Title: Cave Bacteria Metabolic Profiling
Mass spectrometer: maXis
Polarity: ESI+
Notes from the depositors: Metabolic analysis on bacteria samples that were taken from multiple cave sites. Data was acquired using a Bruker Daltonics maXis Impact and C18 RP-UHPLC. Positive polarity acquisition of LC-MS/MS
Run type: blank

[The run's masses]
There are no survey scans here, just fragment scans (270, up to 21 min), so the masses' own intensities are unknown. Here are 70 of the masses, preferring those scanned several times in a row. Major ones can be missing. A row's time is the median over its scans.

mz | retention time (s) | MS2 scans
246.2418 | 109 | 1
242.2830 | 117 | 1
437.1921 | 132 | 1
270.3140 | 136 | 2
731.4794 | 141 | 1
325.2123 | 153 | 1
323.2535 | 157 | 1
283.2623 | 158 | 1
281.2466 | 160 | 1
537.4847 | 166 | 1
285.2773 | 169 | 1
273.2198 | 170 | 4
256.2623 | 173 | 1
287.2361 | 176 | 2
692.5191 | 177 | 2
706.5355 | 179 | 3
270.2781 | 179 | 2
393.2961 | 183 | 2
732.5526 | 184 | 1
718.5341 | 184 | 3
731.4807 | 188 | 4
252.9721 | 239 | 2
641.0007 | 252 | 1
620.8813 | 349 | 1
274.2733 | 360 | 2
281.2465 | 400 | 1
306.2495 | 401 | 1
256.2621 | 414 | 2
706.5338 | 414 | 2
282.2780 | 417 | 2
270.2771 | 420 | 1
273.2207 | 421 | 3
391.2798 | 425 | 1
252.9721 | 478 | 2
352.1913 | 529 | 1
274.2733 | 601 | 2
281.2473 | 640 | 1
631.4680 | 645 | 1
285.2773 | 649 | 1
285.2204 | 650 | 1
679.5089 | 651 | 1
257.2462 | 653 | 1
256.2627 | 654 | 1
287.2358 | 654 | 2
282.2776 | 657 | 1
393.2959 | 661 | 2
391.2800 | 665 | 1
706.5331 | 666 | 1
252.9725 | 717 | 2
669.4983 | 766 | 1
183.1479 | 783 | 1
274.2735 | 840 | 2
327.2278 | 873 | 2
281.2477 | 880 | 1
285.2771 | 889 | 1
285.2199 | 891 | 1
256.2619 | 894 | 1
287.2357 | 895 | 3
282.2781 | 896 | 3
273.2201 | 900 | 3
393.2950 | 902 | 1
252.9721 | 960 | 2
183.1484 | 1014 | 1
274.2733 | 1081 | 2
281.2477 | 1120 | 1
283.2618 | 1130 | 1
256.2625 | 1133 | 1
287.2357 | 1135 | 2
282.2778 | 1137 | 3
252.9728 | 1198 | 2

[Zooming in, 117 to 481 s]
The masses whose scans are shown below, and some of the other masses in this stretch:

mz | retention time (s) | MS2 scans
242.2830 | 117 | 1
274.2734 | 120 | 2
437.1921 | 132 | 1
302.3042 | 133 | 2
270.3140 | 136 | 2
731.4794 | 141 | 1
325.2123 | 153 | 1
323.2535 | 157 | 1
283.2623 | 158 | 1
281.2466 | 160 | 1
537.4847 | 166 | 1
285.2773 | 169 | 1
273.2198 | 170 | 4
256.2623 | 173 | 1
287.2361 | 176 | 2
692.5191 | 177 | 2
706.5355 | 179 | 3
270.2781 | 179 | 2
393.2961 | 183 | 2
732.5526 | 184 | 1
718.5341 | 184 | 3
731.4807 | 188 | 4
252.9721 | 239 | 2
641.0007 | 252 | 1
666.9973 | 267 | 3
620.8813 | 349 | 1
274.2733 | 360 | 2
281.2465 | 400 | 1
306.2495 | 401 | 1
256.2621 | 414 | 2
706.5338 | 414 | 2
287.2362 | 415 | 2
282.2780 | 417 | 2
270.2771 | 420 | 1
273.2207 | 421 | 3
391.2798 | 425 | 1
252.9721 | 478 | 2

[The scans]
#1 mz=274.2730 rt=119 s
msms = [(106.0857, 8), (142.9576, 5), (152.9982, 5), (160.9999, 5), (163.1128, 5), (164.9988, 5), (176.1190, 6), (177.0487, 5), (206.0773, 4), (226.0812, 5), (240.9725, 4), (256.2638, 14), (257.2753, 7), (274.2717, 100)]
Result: Best ion formula, uncertain: C16H36NO2+.

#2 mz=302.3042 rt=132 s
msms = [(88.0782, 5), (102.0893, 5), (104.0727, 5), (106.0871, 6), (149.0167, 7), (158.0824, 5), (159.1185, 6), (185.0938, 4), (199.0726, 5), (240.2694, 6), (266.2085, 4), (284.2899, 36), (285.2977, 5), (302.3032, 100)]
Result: Best ion formula, uncertain: C18H40NO2+.

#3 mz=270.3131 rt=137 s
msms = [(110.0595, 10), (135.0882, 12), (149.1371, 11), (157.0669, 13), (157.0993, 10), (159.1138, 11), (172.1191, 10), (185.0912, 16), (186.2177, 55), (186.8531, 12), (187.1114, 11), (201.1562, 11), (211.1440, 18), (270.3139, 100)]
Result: Best ion formula, uncertain: C18H40N+. This scan alone may not settle the call. Much of the strong signal is not assigned to this ion.

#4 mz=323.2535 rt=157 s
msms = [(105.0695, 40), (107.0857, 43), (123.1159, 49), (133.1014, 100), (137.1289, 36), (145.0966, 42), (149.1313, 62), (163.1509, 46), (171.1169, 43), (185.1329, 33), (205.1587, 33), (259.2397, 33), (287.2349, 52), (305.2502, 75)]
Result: Mass differences fit 2 H2O to 287.2349, CH2O2 + H2O to 259.2397.

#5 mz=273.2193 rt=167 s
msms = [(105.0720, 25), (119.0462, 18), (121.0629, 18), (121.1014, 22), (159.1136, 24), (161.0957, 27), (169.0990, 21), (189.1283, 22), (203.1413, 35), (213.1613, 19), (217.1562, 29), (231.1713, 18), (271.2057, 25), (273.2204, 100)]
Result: Best ion formula, uncertain: C19H29O+. This scan alone may not settle the call. Much of the strong signal is not assigned to this ion.

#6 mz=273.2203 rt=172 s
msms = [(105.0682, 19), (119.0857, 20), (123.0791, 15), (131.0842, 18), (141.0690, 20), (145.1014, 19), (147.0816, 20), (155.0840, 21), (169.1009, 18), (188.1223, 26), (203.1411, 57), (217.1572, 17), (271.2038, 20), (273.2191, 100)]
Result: Best ion formula, uncertain: C19H29O+. Estimated probability 0.81.
Assigned peaks:
105.0682 = C8H9+
119.0857 = C9H11+
123.0791 = C8H11O+
131.0842 = C10H11+
141.0690 = C11H9+
145.1014 = C11H13+
147.0816 = C10H11O+
203.1411 = C14H19O+ (loss of C5H10)
217.1572 = C15H21O+ (loss of C4H8)
273.2191 = C19H29O+ (precursor)

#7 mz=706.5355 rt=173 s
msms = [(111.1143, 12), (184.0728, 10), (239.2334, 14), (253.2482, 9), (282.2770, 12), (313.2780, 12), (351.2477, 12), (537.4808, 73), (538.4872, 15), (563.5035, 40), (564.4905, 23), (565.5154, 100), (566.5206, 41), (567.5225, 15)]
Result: Best ion formula, uncertain: C38H77NO8P+. Estimated probability 0.74. Likely class: Glycerophospholipids.
Assigned peaks:
184.0728 = C5H15NO4P+
282.2770 = C18H36NO+
563.5035 = C36H67O4+
565.5154 = C36H69O4+

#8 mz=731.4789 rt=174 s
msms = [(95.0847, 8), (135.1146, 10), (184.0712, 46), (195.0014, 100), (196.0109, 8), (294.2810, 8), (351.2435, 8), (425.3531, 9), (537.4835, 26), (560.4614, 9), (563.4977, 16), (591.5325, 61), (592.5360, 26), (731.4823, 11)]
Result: Unassigned.

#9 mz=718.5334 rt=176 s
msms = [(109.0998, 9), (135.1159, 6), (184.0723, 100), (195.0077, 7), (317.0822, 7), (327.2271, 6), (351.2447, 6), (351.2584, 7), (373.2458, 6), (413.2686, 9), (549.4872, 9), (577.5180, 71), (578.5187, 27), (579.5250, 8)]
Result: Best ion formula, uncertain: C39H77NO8P+. Estimated probability 0.90. Likely class: Glycerophospholipids.
Assigned peaks:
109.0998 = C8H13+
135.1159 = C10H15+
184.0723 = C5H15NO4P+
413.2686 = C19H42O7P+
549.4872 = C35H65O4+
577.5180 = C37H69O4+

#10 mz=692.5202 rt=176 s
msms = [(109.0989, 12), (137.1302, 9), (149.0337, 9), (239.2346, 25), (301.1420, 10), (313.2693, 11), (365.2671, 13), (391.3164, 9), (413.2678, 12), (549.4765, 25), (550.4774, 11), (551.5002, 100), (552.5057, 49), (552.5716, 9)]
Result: Level 3: PE 32:0 | C37H74NO8P | [M+H]+. Only the total of carbons and double bonds is known.
Assigned peaks:
239.2346 = C16H31O+
365.2671 = C22H37O4+
413.2678 = C19H42O7P+
551.5002 = C35H67O4+
552.5716 = C36H74NO2+

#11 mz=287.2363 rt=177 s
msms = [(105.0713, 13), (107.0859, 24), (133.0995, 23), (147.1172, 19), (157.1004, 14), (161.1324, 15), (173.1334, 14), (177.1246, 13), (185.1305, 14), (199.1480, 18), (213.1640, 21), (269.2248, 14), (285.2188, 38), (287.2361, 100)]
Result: Ion formula C20H31O+; adduct and structure open. Estimated probability 0.99.
Assigned peaks:
105.0713 = C8H9+
107.0859 = C8H11+
133.0995 = C10H13+
147.1172 = C11H15+
157.1004 = C12H13+
161.1324 = C12H17+
173.1334 = C13H17+
185.1305 = C14H17+
199.1480 = C15H19+ (loss of C5H12O)
213.1640 = C16H21+ (loss of C4H10O)
269.2248 = C20H29+ (loss of H2O)
287.2361 = C20H31O+ (precursor)

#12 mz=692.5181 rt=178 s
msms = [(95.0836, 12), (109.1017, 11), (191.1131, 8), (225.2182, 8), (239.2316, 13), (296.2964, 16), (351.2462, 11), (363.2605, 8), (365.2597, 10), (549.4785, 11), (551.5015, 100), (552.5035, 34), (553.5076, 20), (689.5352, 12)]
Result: Likely the lipid PE 32:0 (C37H74NO8P, [M+H]+). Estimated probability 0.74.
Assigned peaks:
109.1017 = C8H13+
296.2964 = C19H38NO+
551.5015 = C35H67O4+

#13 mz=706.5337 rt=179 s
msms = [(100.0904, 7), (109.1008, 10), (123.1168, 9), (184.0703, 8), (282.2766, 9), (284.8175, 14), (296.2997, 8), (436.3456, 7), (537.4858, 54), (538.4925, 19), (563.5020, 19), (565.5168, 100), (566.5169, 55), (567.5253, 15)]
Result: Best ion formula, uncertain: C38H77NO8P+. Estimated probability 0.79. Likely class: Glycerophospholipids.
Assigned peaks:
109.1008 = C8H13+
123.1168 = C9H15+
282.2766 = C18H36NO+
538.4925 = C37H64NO+
565.5168 = C36H69O4+
566.5169 = C35H68NO4+

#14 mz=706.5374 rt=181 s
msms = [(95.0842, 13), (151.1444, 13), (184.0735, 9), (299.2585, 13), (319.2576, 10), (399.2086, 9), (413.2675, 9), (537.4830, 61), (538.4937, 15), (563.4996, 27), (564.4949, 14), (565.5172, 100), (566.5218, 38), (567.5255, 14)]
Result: Best ion formula, uncertain: C38H77NO8P+. Estimated probability 0.75. Likely class: Glycerophospholipids.
Assigned peaks:
95.0842 = C7H11+
184.0735 = C5H15NO4P+
299.2585 = C18H35O3+
413.2675 = C19H42O7P+
538.4937 = C37H64NO+
565.5172 = C36H69O4+

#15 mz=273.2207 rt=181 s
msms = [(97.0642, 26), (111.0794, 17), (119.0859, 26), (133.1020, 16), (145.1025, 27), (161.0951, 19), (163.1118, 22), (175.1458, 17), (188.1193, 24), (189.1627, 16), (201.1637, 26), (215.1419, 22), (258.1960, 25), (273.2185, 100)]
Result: Ion formula C19H29O+; adduct and structure open. Estimated probability 0.99.
Assigned peaks:
97.0642 = C6H9O+
111.0794 = C7H11O+
119.0859 = C9H11+
133.1020 = C10H13+
145.1025 = C11H13+
161.0951 = C11H13O+
163.1118 = C11H15O+
189.1627 = C14H21+ (loss of C5H8O)
201.1637 = C15H21+ (loss of C4H8O)
215.1419 = C15H19O+ (loss of C4H10)
273.2185 = C19H29O+ (precursor)

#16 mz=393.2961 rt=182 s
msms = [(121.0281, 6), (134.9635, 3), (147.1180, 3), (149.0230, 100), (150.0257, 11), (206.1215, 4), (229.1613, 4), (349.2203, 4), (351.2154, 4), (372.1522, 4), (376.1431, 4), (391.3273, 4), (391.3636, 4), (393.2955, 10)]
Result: Best ion formula, uncertain: C22H42NaO4+. This scan alone may not settle the call.

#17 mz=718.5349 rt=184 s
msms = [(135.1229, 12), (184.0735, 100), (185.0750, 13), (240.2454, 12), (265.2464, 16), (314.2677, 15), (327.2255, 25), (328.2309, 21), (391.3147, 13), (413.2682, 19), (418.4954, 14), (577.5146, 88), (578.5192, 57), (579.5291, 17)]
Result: Ion formula C39H77NO8P+; adduct and structure open. Estimated probability 0.96. Likely class: Glycerophospholipids.
Assigned peaks:
184.0735 = C5H15NO4P+
314.2677 = C18H36NO3+
413.2682 = C19H42O7P+

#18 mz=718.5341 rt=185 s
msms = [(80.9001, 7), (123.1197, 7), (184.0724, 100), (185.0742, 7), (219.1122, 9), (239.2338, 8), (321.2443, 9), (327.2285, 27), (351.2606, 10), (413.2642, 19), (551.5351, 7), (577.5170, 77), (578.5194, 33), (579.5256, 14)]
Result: Ion formula C39H77NO8P+; adduct and structure open. Estimated probability 0.95. Likely class: Glycerophospholipids.
Assigned peaks:
184.0724 = C5H15NO4P+
219.1122 = C10H20O3P+
321.2443 = C20H33O3+
413.2642 = C19H42O7P+
577.5170 = C37H69O4+

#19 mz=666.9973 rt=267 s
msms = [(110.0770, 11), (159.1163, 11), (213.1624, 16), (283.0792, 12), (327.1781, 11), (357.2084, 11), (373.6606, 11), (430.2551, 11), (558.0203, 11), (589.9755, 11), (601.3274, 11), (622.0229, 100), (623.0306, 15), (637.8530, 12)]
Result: Not annotated.

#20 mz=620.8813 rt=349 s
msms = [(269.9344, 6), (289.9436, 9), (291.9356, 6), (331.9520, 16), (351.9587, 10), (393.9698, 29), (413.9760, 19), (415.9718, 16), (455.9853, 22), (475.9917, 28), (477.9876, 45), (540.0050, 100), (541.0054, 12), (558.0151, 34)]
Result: Likely inorganic or metal-containing ion. Estimated probability 0.80.

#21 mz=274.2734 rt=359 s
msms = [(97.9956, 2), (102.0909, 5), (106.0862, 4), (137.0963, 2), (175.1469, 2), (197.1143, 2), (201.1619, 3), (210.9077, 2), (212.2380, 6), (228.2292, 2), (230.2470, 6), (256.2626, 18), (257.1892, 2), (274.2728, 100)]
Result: Best ion formula, uncertain: C16H36NO2+. Estimated probability 0.86.
Chance of each structure for C16H35NO2 [M+H]+:
0.24 Lauryldiethanolamine, CCCCCCCCCCCCN(CCO)CCO
0.76 none of these
Assigned peaks:
102.0909 = C5H12NO+
106.0862 = C4H12NO2+
212.2380 = C14H30N+ (loss of C2H6O2)
230.2470 = C14H32NO+ (loss of C2H4O)
256.2626 = C16H34NO+ (loss of H2O)
274.2728 = C16H36NO2+ (precursor)

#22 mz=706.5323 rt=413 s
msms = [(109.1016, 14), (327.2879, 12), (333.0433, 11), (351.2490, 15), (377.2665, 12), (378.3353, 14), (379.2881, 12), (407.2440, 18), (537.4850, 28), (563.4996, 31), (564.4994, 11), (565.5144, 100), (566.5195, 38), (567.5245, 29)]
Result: Best ion formula, uncertain: C38H77NO8P+. Estimated probability 0.57.
Assigned peaks:
109.1016 = C8H13+
327.2879 = C20H39O3+
377.2665 = C23H37O4+
378.3353 = C24H44NO2+
564.4994 = C35H66NO4+

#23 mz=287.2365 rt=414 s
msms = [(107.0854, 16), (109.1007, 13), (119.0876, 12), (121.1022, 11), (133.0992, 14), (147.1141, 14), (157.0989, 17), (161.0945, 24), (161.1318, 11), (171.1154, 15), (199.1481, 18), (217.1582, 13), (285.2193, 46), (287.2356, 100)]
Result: Ion formula C20H31O+; adduct and structure open. Estimated probability 1.00.
Assigned peaks:
107.0854 = C8H11+
109.1007 = C8H13+
121.1022 = C9H13+
161.0945 = C11H13O+
161.1318 = C12H17+
171.1154 = C13H15+
199.1481 = C15H19+ (loss of C5H12O)
217.1582 = C15H21O+ (loss of C5H10)
287.2356 = C20H31O+ (precursor)

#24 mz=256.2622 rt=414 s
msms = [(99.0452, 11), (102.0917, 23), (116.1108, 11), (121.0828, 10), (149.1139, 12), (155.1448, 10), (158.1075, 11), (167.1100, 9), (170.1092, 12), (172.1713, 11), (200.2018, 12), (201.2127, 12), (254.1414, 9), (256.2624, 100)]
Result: Mass differences fit C4H8 to 200.2018. Small ions: 155.1448 C10H19O+.

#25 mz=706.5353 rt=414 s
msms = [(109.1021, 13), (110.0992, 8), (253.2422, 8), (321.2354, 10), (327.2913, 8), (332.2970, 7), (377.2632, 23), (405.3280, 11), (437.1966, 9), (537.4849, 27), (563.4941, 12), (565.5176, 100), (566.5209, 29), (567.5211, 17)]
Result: [M+H]+ of PE 33:0, C38H76NO8P (rule-based lipid annotation).
Assigned peaks:
109.1021 = C8H13+
327.2913 = C20H39O3+
332.2970 = C22H38NO+
565.5176 = C36H69O4+

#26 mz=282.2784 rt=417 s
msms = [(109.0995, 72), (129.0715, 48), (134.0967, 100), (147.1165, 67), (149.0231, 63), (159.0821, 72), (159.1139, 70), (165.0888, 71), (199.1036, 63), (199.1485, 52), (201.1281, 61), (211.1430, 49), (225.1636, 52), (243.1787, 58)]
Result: Best ion formula, uncertain: C18H36NO+. Much of the strong signal is not assigned to this ion.

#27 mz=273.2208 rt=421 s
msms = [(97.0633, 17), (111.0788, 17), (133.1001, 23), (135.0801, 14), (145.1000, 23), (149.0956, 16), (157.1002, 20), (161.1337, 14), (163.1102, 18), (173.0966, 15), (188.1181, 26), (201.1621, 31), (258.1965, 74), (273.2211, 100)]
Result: Best ion formula, uncertain: C19H29O+. Estimated probability 0.85.
Assigned peaks:
97.0633 = C6H9O+
111.0788 = C7H11O+
133.1001 = C10H13+
135.0801 = C9H11O+
145.1000 = C11H13+
149.0956 = C10H13O+
157.1002 = C12H13+
161.1337 = C12H17+
163.1102 = C11H15O+
173.0966 = C12H13O+
201.1621 = C15H21+ (loss of C4H8O)
273.2211 = C19H29O+ (precursor)

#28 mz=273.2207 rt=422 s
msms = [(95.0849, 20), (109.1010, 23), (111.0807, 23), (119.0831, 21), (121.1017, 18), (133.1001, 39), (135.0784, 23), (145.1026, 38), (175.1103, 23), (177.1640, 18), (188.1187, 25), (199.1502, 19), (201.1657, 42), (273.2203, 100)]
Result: Ion formula C19H29O+; adduct and structure open. Estimated probability 0.90.
Assigned peaks:
95.0849 = C7H11+
109.1010 = C8H13+
111.0807 = C7H11O+
121.1017 = C9H13+
133.1001 = C10H13+
145.1026 = C11H13+
175.1103 = C12H15O+ (loss of C7H14)
177.1640 = C13H21+ (loss of C6H8O)
199.1502 = C15H19+ (loss of C4H10O)
201.1657 = C15H21+ (loss of C4H8O)
273.2203 = C19H29O+ (precursor)

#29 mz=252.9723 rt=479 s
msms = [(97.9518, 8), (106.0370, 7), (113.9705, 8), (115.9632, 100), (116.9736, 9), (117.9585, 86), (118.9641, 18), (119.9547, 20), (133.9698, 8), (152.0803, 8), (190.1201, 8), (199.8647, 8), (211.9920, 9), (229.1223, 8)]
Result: Likely inorganic or metal-containing ion. This scan alone may not settle the call. Estimated probability 0.77.

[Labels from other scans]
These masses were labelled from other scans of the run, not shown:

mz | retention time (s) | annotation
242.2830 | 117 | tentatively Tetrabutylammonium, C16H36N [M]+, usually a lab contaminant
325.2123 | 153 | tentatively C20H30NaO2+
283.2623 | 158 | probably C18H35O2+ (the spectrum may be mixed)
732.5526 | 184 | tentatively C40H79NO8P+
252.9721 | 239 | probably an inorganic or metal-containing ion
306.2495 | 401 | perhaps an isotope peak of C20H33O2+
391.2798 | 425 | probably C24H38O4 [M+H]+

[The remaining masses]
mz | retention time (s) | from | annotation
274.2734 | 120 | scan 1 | tentatively C16H36NO2+
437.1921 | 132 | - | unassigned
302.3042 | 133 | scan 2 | tentatively C18H40NO2+
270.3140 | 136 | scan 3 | tentatively C18H40N+ (the spectrum may be mixed)
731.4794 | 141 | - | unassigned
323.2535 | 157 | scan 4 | unassigned
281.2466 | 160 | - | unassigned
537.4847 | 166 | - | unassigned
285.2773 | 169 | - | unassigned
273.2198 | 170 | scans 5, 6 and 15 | tentatively C19H29O+ (the spectrum may be mixed)
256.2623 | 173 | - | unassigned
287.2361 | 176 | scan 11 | C20H31O+
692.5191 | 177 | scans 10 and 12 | PE 32:0, C37H74NO8P [M+H]+
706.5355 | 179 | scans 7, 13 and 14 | tentatively C38H77NO8P+
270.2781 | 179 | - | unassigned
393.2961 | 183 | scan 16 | tentatively C22H42NaO4+
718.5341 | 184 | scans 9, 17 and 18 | tentatively C39H77NO8P+
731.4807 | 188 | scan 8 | unassigned
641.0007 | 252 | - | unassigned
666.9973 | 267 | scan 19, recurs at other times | unassigned (perhaps background, or a peak's tail)
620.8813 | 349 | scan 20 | probably an inorganic or metal-containing ion
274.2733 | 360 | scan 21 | tentatively C16H36NO2+
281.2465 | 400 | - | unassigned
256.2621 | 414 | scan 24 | unassigned
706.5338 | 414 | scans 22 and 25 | PE 33:0, C38H76NO8P [M+H]+
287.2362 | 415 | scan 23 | C20H31O+
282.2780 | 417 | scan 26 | tentatively C18H36NO+ (the spectrum may be mixed)
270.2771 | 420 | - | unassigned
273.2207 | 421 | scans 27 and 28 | tentatively C19H29O+
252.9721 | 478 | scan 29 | probably an inorganic or metal-containing ion